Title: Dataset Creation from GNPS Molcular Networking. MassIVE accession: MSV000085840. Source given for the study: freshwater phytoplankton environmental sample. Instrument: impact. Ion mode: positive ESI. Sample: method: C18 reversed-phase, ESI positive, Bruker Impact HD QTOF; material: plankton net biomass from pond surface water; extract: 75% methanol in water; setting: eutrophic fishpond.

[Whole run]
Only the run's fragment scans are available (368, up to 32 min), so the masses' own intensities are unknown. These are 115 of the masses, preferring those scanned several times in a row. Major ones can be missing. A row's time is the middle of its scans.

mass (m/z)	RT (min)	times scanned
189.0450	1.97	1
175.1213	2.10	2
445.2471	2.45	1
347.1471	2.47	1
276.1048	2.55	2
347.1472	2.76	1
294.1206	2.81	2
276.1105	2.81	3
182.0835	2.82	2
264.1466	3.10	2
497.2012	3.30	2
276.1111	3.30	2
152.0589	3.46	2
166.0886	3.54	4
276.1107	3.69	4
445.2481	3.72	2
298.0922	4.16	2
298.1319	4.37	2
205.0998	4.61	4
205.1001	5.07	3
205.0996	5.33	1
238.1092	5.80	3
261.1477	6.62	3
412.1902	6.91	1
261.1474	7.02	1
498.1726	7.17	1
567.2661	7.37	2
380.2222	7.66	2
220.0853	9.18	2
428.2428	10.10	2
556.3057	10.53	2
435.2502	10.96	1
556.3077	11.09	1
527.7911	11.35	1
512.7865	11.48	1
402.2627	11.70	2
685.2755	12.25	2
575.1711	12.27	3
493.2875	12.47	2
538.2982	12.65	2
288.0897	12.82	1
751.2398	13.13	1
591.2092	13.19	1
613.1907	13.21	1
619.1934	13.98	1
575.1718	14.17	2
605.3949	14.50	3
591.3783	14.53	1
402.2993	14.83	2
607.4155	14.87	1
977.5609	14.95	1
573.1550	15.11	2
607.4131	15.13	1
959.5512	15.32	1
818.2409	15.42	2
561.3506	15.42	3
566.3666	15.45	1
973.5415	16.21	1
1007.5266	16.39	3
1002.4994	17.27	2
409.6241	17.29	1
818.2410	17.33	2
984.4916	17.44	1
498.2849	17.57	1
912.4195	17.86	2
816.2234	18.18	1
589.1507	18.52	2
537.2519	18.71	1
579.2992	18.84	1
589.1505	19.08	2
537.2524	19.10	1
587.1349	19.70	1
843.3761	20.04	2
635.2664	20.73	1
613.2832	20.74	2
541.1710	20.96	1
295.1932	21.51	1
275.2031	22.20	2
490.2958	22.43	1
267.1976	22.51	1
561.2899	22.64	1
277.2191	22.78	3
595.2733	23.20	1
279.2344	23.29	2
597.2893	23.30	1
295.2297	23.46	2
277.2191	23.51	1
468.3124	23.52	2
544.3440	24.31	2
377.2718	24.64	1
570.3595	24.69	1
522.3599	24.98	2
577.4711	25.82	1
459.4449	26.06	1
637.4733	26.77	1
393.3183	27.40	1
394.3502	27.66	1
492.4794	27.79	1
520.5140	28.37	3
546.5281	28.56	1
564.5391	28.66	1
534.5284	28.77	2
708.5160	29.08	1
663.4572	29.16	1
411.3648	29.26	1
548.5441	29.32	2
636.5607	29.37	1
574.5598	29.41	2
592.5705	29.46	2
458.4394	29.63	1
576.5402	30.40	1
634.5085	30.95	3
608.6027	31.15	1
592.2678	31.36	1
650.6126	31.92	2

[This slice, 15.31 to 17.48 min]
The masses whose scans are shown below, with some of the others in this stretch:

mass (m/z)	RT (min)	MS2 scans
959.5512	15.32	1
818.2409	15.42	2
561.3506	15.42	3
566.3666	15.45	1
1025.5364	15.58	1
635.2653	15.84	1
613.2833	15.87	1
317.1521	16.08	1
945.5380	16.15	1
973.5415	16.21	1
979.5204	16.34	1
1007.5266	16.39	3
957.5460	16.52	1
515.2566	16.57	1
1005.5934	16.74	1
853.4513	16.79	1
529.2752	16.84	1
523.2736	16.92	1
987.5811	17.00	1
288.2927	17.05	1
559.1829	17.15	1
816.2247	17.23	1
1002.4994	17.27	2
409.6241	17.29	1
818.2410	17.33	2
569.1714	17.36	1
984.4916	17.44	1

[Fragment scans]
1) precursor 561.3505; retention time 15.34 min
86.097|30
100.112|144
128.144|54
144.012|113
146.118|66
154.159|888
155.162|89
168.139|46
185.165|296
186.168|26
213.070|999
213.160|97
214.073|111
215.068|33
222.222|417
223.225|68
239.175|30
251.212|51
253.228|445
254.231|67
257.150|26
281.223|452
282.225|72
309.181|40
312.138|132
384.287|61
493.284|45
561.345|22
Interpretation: [M+H]+ of C30H48N4O4S; a weak lead is Aeruginosamide, CCC(C)C(C(=O)NC(C(=O)N1CCCC1c1nc(C(=O)OC)cs1)C(C)C)N(CC=C(C)C)CC=C(C)C or something close to it. Class: Carboxylic acids and derivatives.
Fragment ions:
- 100.112 C6H14N+
- 128.144 C8H18N+
- 144.012 C5H6NO2S+
- 146.118 C7H16NO2+
- 154.159 C10H20N+
- 168.139 C10H18NO+
- 185.165 C10H21N2O+
- 213.160 C11H21N2O2+
- 222.222 C15H28N+
- 251.212 C15H27N2O+
- 253.228 C15H29N2O+
- 281.223 C16H29N2O2+
- 309.181 C16H25N2O4+
- 312.138 C14H22N3O3S+
- 384.287 C20H38N3O4+
- 493.284 C25H41N4O4S+ (C5H8 lost)
- 561.345 precursor

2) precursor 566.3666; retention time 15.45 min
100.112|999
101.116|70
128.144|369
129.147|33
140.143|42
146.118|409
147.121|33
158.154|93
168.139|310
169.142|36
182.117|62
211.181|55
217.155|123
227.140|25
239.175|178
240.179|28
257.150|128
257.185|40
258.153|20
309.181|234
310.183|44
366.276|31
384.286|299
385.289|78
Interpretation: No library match. Tentative formulas, best first: C30H52N3O5S+, score 0.09. By mass alone: 168.139 C10H18NO+, 158.154 C9H20NO+, 146.118 C7H16NO2+, 128.144 C8H18N+, 100.112 C6H14N+.

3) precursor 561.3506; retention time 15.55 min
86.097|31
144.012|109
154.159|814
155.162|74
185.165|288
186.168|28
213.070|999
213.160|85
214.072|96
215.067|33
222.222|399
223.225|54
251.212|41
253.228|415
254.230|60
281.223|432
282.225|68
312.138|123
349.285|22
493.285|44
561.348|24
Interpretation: [M+H]+ of C30H48N4O4S; a weak lead is Aeruginosamide, CCC(C)C(C(=O)NC(C(=O)N1CCCC1c1nc(C(=O)OC)cs1)C(C)C)N(CC=C(C)C)CC=C(C)C or something close to it. Class: Carboxylic acids and derivatives.
Fragment ions:
- 144.012 C5H6NO2S+
- 154.159 C10H20N+
- 185.165 C10H21N2O+
- 213.160 C11H21N2O2+
- 222.222 C15H28N+
- 251.212 C15H27N2O+
- 253.228 C15H29N2O+
- 281.223 C16H29N2O2+
- 312.138 C14H22N3O3S+
- 493.285 C25H41N4O4S+ (C5H8 lost)
- 561.348 precursor

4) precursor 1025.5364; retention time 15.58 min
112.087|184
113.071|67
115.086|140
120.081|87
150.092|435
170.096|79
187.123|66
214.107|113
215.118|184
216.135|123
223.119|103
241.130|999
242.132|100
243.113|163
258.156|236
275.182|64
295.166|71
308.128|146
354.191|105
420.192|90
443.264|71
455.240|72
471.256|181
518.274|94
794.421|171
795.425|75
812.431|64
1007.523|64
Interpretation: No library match. No formula scored well. By mass alone: 170.096 C12H12N+, 150.092 C9H12NO+, 120.081 C8H10N+, 115.086 C5H11N2O+, 113.071 C5H9N2O+.

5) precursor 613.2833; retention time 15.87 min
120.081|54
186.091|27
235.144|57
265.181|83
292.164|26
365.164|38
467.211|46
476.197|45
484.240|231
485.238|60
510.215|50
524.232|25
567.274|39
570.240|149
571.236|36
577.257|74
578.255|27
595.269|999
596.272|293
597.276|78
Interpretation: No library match. Tentative formulas, best first: C23H46N2NaO15+, score 0.08. Precursor loses H2O to 595.269. By mass alone: 120.081 C8H10N+.

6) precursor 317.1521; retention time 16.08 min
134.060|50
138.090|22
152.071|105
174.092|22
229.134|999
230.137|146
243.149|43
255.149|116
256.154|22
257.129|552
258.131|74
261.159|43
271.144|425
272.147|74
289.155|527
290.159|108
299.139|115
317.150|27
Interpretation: Likely formula C17H20N2O4 ([M+H]+, ion C17H21N2O4+). Class: Tetrapyrroles and derivatives.
Candidates for C17H20N2O4 [M+H]+, with the chance of each:
- CCC1=C(C)C(=O)NC1=Cc1[nH]c(C=O)c(CCC(=O)O)c1C (in silico): 0.11
- CCC1=C(C)C(=Cc2[nH]c(C=O)c(CCC(=O)O)c2C)NC1=O (in silico): 0.05
- none of these: 0.84
Fragment ions:
- 134.060 C8H8NO+
- 152.071 C8H10NO2+
- 229.134 C14H17N2O+ (C3H4O3 lost)
- 243.149 C15H19N2O+ (C2H2O3 lost)
- 255.149 C16H19N2O+ (CH2O3 lost)
- 257.129 C15H17N2O2+ (C2H4O2 lost)
- 261.159 C15H21N2O2+ (C2O2 lost)
- 271.144 C16H19N2O2+ (CH2O2 lost)
- 289.155 C16H21N2O3+ (CO lost)
- 299.139 C17H19N2O3+ (H2O lost)
- 317.150 precursor

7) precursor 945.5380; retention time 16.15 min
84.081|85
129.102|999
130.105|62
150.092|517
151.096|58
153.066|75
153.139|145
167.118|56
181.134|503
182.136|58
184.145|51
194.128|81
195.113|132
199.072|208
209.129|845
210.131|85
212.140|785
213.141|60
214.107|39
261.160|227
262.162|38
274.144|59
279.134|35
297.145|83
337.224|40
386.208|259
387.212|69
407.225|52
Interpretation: Ion formula C46H73N8O13+; adduct and structure open. Class: Peptidomimetics.
Fragment ions:
- 84.081 C5H10N+
- 129.102 C6H13N2O+
- 150.092 C9H12NO+
- 153.066 C7H9N2O2+
- 153.139 C9H17N2+
- 167.118 C9H15N2O+
- 181.134 C10H17N2O+
- 184.145 C9H18N3O+
- 194.128 C10H16N3O+
- 195.113 C10H15N2O2+
- 209.129 C11H17N2O2+
- 212.140 C10H18N3O2+
- 261.160 C15H21N2O2+
- 274.144 C16H20NO3+
- 337.224 C17H29N4O3+

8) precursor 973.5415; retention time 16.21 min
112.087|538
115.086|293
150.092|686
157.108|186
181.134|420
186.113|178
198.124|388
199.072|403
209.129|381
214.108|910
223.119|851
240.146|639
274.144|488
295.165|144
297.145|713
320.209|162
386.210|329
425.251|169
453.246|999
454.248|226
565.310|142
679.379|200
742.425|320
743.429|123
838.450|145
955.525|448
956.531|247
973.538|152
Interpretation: [M+H]+ of C46H72N10O13; a weak lead is Cyanopeptolin 972, CCCCCC(=O)NC(CC(=O)O)C(=O)NC1C(=O)NC(CCCN=C(N)N)C(=O)NC2CCC(O)N(C2=O)C(CC(C)C)C(=O)N(C)C(Cc2ccc(O)cc2)C(=O)NC(C(C)C)C(=O)OC1C or something close to it. Class: Peptidomimetics.
Candidates for C46H72N10O13 [M+H]+, with the chance of each:
- Cyanopeptolin 972, CCCCCC(=O)NC(CC(=O)O)C(=O)NC1C(=O)NC(CCCN=C(N)N)C(=O)NC2CCC(O)N(C2=O)C(CC(C)C)C(=O)N(C)C(Cc2ccc(O)cc2)C(=O)NC(C(C)C)C(=O)OC1C: 0.34
- Micropeptin 973, CCCCC(=O)NC(CCC(=O)O)C(=O)NC1C(=O)NC(CCCNC(=N)N)C(=O)NC2CCC(O)N(C2=O)C(CC(C)C)C(=O)N(C)C(Cc2ccc(O)cc2)C(=O)NC(C(C)C)C(=O)OC1C: 0.21
- none of these: 0.45
Fragment ions:
- 112.087 C5H10N3+
- 115.086 C5H11N2O+
- 150.092 C9H12NO+
- 157.108 C6H13N4O+
- 181.134 C10H17N2O+
- 186.113 C9H16NO3+
- 198.124 C9H16N3O2+
- 199.072 C8H11N2O4+
- 209.129 C11H17N2O2+
- 223.119 C10H15N4O2+
- 240.146 C10H18N5O2+
- 274.144 C16H20NO3+
- 295.165 C15H23N2O4+
- 320.209 C16H26N5O2+
- 955.525 C46H71N10O12+ (H2O lost)
- 956.531 C46H72N10O12+•
- 973.538 precursor

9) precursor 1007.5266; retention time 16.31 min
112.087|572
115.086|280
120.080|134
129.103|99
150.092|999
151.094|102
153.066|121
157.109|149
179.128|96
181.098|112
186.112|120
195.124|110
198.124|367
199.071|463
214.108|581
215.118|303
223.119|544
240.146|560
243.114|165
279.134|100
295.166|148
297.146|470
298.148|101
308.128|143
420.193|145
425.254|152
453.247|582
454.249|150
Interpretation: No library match. No formula scored well. By mass alone: 153.066 C7H9N2O2+, 150.092 C9H12NO+, 129.103 C6H13N2O+, 120.080 C8H10N+, 115.086 C5H11N2O+, 112.087 C5H10N3+.

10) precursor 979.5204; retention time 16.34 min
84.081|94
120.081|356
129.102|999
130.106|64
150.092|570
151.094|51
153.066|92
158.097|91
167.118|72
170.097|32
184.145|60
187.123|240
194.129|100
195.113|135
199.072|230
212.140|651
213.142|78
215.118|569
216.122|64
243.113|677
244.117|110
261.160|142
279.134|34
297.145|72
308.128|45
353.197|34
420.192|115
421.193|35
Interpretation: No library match. No formula scored well. By mass alone: 167.118 C9H15N2O+, 158.097 C11H12N+, 153.066 C7H9N2O2+, 150.092 C9H12NO+, 129.102 C6H13N2O+, 120.081 C8H10N+, 84.081 C5H10N+.

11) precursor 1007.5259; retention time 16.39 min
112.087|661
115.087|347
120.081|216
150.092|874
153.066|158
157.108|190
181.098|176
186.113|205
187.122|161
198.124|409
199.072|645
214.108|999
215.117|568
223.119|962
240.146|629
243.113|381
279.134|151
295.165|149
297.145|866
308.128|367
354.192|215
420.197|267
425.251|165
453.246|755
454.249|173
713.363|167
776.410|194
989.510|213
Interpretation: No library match. No formula scored well. Precursor loses H2O to 989.510. By mass alone: 157.108 C6H13N4O+, 150.092 C9H12NO+, 120.081 C8H10N+, 115.087 C5H11N2O+, 112.087 C5H10N3+.

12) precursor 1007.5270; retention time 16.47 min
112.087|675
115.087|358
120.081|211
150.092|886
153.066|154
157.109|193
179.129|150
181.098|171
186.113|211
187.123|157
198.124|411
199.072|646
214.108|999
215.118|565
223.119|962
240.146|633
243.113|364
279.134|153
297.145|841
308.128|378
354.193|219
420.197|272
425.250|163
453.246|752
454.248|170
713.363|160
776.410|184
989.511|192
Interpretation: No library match. No formula scored well. Precursor loses H2O to 989.511. By mass alone: 153.066 C7H9N2O2+, 150.092 C9H12NO+, 120.081 C8H10N+, 115.087 C5H11N2O+, 112.087 C5H10N3+.

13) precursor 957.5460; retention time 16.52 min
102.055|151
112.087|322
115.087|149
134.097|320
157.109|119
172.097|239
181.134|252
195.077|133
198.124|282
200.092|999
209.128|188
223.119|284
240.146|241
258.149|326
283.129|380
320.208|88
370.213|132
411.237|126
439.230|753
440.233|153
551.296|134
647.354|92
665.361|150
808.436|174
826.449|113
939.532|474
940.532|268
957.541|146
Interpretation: Best ion formula, uncertain: C46H73N10O12+. Class: Peptidomimetics.
Fragment ions:
- 102.055 C4H8NO2+
- 112.087 C5H10N3+
- 115.087 C5H11N2O+
- 134.097 C9H12N+
- 157.109 C6H13N4O+
- 172.097 C8H14NO3+
- 181.134 C10H17N2O+
- 195.077 C9H11N2O3+
- 198.124 C9H16N3O2+
- 200.092 C9H14NO4+
- 209.128 C11H17N2O2+
- 223.119 C10H15N4O2+
- 258.149 C16H20NO2+
- 283.129 C13H19N2O5+
- 370.213 C21H28N3O3+
- 939.532 C46H71N10O11+ (H2O lost)
- 957.541 precursor

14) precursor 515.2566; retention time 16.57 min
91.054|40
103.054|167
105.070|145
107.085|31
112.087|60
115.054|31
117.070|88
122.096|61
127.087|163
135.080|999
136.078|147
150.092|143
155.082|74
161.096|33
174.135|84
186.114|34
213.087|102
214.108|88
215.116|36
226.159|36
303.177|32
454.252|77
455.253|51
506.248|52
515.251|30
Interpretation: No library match. No formula scored well. By mass alone: 150.092 C9H12NO+, 127.087 C6H11N2O+, 122.096 C8H12N+, 117.070 C9H9+, 112.087 C5H10N3+, 105.070 C8H9+, 103.054 C8H7+.

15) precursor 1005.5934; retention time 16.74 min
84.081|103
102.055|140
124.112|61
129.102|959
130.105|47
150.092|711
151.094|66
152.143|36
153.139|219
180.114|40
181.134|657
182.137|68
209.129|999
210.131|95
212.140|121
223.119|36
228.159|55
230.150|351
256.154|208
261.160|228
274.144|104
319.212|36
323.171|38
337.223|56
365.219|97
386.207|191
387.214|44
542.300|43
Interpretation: Best ion formula, uncertain: C49H81N8O14+. Another ion of the same compound would help confirm this.
Fragment ions:
- 84.081 C5H10N+
- 102.055 C4H8NO2+
- 124.112 C8H14N+
- 129.102 C6H13N2O+
- 150.092 C9H12NO+
- 153.139 C9H17N2+
- 181.134 C10H17N2O+
- 209.129 C11H17N2O2+
- 212.140 C10H18N3O2+
- 228.159 C12H22NO3+
- 230.150 C10H20N3O3+
- 256.154 C13H22NO4+
- 261.160 C15H21N2O2+
- 274.144 C16H20NO3+

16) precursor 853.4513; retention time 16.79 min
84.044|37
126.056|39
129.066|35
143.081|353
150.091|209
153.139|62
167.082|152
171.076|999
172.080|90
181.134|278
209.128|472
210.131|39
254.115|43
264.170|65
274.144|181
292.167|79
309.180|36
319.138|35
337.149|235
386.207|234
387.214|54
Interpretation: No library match. No formula scored well. By mass alone: 171.076 C7H11N2O3+, 153.139 C9H17N2+, 150.091 C9H12NO+, 143.081 C6H11N2O2+.

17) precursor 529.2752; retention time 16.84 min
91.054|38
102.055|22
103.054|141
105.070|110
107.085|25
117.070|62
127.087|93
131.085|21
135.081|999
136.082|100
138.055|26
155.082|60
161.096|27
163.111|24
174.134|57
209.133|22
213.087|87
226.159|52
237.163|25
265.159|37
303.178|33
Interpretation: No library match. No formula scored well. By mass alone: 174.134 C6H16N5O+, 155.082 C7H11N2O2+, 135.081 C9H11O+, 127.087 C6H11N2O+, 117.070 C9H9+, 105.070 C8H9+, 103.054 C8H7+.

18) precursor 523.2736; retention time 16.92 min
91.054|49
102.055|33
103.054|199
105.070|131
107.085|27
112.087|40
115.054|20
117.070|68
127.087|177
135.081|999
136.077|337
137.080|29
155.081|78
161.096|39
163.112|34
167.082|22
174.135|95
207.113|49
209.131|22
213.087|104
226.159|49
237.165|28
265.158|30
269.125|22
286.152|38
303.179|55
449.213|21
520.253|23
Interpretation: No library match. No formula scored well. By mass alone: 135.081 C9H11O+, 127.087 C6H11N2O+, 117.070 C9H9+, 105.070 C8H9+, 103.054 C8H7+.

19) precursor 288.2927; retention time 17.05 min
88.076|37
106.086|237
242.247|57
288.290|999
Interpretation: Ion formula C17H38NO2+; adduct and structure open.
Fragment ions:
- 88.076 C4H10NO+
- 106.086 C4H12NO2+
- 242.247 C15H32NO+ (C2H6O lost)
- 288.290 precursor

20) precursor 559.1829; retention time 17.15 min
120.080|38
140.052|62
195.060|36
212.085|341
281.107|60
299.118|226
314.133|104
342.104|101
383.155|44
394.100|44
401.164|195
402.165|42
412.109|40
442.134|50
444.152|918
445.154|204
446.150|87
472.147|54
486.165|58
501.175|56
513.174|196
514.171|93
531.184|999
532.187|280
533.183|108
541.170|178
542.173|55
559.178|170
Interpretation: Likely formula C25H30N6O5S2 ([M+H]+, ion C25H31N6O5S2+).
Fragment ions:
- 140.052 C7H10NS+
- 212.085 C9H14N3OS+
- 442.134 C24H20N5O2S+
- 444.152 C21H26N5O2S2+
- 446.150 C20H24N5O5S+
- 472.147 C22H26N5O3S2+ (C3H5NO2 lost)
- 501.175 C23H29N6O3S2+ (C2H2O2 lost)
- 513.174 C24H29N6O3S2+ (CH2O2 lost)
- 531.184 C24H31N6O4S2+ (CO lost)
- 541.170 C25H29N6O4S2+ (H2O lost)
- 559.178 precursor

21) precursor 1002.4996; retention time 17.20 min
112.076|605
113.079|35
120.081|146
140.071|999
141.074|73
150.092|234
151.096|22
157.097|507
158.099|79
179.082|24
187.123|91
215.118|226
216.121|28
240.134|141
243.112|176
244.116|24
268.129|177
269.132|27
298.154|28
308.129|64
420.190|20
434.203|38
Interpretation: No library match. No formula scored well. By mass alone: 157.097 C7H13N2O2+, 150.092 C9H12NO+, 140.071 C7H10NO2+, 120.081 C8H10N+.

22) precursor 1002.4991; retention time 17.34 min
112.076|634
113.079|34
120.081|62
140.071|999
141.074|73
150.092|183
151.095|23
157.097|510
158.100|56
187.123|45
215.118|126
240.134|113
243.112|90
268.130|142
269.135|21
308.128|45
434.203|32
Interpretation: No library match. No formula scored well. By mass alone: 157.097 C7H13N2O2+, 150.092 C9H12NO+, 140.071 C7H10NO2+, 120.081 C8H10N+.

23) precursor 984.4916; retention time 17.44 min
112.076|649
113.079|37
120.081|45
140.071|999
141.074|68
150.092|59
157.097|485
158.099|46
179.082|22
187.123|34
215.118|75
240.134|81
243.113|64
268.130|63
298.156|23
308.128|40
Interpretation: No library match. No formula scored well. By mass alone: 157.097 C7H13N2O2+, 150.092 C9H12NO+, 140.071 C7H10NO2+.

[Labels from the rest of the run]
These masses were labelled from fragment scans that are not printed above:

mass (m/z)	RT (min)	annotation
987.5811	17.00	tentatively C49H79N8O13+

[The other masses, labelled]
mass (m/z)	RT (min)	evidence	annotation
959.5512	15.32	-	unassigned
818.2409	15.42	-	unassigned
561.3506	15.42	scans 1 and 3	tentatively Aeruginosamide or an isomer, C30H48N4O4S [M+H]+
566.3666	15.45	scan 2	unassigned
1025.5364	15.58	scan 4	unassigned
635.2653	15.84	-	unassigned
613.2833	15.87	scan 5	unassigned
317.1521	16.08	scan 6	probably C17H20N2O4 [M+H]+
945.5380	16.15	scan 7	C46H73N8O13+
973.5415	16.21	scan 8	tentatively Cyanopeptolin 972 or an isomer, C46H72N10O13 [M+H]+
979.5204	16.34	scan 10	unassigned
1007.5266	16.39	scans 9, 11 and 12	unassigned
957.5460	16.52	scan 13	tentatively C46H73N10O12+
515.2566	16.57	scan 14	unassigned
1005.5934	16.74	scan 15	tentatively C49H81N8O14+
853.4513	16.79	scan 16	unassigned
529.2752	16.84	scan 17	unassigned
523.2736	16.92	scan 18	unassigned
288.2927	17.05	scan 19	C17H38NO2+
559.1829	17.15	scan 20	probably C25H30N6O5S2 [M+H]+
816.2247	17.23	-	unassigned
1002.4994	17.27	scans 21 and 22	unassigned
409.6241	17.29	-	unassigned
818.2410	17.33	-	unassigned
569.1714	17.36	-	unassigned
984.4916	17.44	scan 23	unassigned